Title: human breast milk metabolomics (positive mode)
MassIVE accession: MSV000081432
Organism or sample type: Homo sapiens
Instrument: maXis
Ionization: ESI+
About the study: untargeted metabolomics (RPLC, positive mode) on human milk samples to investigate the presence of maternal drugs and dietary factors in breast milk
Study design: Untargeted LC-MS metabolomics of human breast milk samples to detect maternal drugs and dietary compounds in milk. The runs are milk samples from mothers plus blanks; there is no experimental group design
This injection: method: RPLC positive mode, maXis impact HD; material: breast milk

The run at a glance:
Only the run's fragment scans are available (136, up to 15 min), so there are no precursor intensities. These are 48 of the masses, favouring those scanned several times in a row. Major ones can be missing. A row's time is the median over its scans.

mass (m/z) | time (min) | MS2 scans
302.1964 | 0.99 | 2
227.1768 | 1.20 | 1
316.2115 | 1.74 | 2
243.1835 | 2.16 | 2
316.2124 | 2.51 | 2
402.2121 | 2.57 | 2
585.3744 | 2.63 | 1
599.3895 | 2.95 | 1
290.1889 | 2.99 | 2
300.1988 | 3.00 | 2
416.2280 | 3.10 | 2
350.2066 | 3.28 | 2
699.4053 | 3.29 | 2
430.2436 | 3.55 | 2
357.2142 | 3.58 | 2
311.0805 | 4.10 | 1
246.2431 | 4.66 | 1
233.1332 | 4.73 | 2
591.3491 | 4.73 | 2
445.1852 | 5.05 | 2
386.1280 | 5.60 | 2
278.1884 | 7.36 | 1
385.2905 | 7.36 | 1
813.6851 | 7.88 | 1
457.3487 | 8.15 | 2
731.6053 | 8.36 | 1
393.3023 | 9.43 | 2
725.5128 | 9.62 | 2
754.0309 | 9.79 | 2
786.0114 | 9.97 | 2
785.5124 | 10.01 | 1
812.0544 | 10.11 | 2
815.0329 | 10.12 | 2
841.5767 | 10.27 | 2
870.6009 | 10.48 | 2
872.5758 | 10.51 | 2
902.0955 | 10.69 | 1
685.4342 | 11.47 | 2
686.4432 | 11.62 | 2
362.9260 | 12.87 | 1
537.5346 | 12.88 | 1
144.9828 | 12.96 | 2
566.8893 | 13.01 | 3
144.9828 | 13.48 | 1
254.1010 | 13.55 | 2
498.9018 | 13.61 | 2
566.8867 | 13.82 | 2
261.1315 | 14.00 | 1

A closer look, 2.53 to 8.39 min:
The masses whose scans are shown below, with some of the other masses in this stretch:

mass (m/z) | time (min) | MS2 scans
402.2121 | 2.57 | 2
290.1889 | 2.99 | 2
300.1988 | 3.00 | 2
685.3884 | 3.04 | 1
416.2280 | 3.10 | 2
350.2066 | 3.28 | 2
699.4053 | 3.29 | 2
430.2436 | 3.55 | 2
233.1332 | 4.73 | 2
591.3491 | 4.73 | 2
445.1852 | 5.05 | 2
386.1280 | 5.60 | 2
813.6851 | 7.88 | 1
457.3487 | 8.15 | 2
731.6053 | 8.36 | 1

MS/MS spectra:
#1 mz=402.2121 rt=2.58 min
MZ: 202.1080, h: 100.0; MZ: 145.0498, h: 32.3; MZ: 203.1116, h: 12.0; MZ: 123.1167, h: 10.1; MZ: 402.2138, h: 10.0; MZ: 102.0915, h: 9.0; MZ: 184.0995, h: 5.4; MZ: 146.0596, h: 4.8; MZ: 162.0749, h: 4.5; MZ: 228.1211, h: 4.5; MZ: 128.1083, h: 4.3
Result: C19H32NO8+; most likely C19H31NO8 as [M+H]+. No structure assigned.
Peaks:
  102.0915 C5H12NO+
  123.1167 C9H15+
  128.1083 C7H14NO+
  145.0498 C6H9O4+
  146.0596 C9H8NO+
  162.0749 C6H12NO4+
  202.1080 C9H16NO4+
  402.2138 C19H32NO8+ precursor
Candidates for C19H31NO8 [M+H]+, with the chance of each:
  CC1(C)CC(OC(=O)CCC(=O)O)CC(C)(C)N1CCOC(=O)CCC(=O)O (in silico), p=0.22
  something else, p=0.78

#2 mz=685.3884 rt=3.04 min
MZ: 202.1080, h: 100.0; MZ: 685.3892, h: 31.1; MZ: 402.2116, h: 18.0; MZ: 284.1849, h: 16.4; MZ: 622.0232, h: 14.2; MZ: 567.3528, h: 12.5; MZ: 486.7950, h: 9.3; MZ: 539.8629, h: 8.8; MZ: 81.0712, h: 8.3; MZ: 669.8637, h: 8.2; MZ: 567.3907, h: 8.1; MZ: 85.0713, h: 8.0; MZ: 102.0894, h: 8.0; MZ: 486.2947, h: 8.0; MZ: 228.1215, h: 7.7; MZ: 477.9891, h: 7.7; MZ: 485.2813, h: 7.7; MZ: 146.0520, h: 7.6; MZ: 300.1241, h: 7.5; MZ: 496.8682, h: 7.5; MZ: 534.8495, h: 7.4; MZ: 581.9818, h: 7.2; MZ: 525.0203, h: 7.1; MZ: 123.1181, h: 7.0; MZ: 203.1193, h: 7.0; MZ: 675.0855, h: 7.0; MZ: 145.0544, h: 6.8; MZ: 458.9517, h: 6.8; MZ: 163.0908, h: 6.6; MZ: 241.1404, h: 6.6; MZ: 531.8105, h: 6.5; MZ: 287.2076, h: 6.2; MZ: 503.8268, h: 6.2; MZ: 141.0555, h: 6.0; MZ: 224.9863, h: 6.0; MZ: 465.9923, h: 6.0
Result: Low-mass fragments fit 123.1181 C9H15+, 81.0712 C6H9+.

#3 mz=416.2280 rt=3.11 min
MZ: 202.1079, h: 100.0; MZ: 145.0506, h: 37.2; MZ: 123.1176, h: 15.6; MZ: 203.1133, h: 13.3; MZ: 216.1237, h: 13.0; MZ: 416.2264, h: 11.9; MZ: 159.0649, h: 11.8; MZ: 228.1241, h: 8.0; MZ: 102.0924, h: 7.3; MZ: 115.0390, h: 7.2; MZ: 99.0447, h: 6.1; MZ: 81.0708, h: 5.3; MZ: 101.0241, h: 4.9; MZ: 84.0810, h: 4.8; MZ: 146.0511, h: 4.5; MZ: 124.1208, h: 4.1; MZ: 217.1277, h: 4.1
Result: C20H34NO8+; most likely C20H33NO8 as [M+H]+. No structure assigned.
Peaks:
  81.0708 C6H9+
  84.0810 C5H10N+
  99.0447 C5H7O2+
  101.0241 C4H5O3+
  102.0924 C5H12NO+
  115.0390 C5H7O3+
  123.1176 C9H15+
  145.0506 C6H9O4+
  159.0649 C7H11O4+
  202.1079 C9H16NO4+
  216.1237 C10H18NO4+
  228.1241 C11H18NO4+
  416.2264 C20H34NO8+ precursor
Candidates for C20H33NO8 [M+H]+, with the chance of each:
  COC(=O)CCC(=O)OC1CC(C)(C)N(CCOC(=O)CCC(=O)O)C(C)(C)C1 (in silico), p=0.21
  something else, p=0.79

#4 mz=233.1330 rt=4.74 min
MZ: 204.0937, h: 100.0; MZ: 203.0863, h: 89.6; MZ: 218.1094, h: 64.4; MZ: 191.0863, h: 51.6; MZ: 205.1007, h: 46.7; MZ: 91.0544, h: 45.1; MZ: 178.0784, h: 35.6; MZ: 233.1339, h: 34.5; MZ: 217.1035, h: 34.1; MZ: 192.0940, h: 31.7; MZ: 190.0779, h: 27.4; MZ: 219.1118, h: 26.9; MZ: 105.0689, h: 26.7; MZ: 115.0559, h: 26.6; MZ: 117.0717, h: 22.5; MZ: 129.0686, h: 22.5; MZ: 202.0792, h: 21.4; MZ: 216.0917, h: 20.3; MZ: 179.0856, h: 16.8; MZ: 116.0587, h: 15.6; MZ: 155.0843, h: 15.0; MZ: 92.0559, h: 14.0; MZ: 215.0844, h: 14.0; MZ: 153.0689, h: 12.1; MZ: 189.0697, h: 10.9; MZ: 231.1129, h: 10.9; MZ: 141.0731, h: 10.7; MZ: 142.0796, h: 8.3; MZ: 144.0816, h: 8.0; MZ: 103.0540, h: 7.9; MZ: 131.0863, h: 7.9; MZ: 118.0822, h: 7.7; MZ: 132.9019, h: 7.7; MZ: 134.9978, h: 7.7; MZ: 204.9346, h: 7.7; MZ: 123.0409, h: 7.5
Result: Composition C18H17+; not identified further. Class: Dibenzocycloheptenes.
Peaks:
  91.0544 C7H7+
  103.0540 C8H7+
  105.0689 C8H9+
  115.0559 C9H7+
  117.0717 C9H9+
  129.0686 C10H9+
  131.0863 C10H11+
  153.0689 C12H9+
  155.0843 C12H11+
  179.0856 C14H11+
  189.0697 C15H9+
  191.0863 C15H11+
  203.0863 C16H11+
  205.1007 C16H13+
  217.1035 C17H13+
  233.1339 C18H17+ precursor

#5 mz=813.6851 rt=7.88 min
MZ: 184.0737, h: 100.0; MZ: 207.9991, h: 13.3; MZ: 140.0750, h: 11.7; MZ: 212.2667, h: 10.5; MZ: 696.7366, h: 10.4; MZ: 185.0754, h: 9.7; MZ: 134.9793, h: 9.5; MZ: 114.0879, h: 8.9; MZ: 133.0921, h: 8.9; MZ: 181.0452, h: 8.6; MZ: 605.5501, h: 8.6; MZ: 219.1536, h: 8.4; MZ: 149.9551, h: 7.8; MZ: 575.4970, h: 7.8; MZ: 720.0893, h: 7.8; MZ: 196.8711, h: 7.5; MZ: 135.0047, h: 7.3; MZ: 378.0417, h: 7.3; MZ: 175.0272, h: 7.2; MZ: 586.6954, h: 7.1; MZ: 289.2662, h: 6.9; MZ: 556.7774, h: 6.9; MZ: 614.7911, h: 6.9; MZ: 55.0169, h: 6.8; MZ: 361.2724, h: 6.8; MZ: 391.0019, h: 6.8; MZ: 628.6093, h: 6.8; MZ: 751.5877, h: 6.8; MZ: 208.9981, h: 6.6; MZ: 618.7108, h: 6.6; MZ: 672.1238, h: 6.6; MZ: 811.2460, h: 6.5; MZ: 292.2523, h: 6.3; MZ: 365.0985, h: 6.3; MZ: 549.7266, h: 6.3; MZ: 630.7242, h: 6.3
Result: Fragments are those of a sphingomyelin. Mass fits SM 42:2;O2, C47H93N2O6P, as [M+H]+.
Peaks:
  55.0169 C3H3O+
  175.0272 C5H8N2O3P+
  184.0737 C5H15NO4P+
  207.9991 C5H7NO6P+
  208.9981 C4H6N2O6P+

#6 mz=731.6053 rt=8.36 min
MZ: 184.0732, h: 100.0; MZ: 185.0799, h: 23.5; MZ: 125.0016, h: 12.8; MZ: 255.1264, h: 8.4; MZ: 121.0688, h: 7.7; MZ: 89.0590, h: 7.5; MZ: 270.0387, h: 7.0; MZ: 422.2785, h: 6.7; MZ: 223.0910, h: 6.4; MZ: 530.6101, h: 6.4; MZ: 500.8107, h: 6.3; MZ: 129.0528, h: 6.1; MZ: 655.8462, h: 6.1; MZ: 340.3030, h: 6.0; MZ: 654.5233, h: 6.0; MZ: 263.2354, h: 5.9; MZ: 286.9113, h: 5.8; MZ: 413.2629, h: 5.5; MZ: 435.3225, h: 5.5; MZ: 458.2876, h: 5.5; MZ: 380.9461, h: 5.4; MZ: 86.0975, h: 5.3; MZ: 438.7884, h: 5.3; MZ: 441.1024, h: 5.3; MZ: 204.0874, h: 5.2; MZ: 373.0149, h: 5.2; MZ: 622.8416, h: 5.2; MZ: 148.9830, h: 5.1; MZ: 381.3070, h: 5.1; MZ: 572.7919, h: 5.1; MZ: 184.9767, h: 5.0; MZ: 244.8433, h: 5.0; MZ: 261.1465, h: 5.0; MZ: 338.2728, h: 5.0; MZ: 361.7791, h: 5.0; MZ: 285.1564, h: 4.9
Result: Fragments are those of a sphingomyelin. Mass fits SM 36:1;O2, C41H83N2O6P, as [M+H]+.
Peaks:
  86.0975 C5H12N+
  125.0016 C2H6O4P+
  184.0732 C5H15NO4P+
  285.1564 C10H26N2O5P+
  340.3030 C24H38N+
  435.3225 C23H48O5P+
  654.5233 C38H73NO5P+

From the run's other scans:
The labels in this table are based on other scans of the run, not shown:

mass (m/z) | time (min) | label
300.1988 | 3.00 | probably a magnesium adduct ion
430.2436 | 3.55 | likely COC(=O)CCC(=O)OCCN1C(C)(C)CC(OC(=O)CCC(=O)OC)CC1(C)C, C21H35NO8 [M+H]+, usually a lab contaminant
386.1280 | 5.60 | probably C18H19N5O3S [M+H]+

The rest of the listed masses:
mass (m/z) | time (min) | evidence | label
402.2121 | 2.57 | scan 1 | probably C19H31NO8 [M+H]+
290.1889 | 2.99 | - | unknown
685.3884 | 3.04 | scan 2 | unknown
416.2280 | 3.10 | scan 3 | probably C20H33NO8 [M+H]+
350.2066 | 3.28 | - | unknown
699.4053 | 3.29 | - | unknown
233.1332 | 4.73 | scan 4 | C18H17+
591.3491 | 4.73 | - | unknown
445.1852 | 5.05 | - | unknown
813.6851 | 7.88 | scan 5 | SM 42:2;O2, C47H93N2O6P [M+H]+
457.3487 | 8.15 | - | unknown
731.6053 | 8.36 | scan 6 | SM 36:1;O2, C41H83N2O6P [M+H]+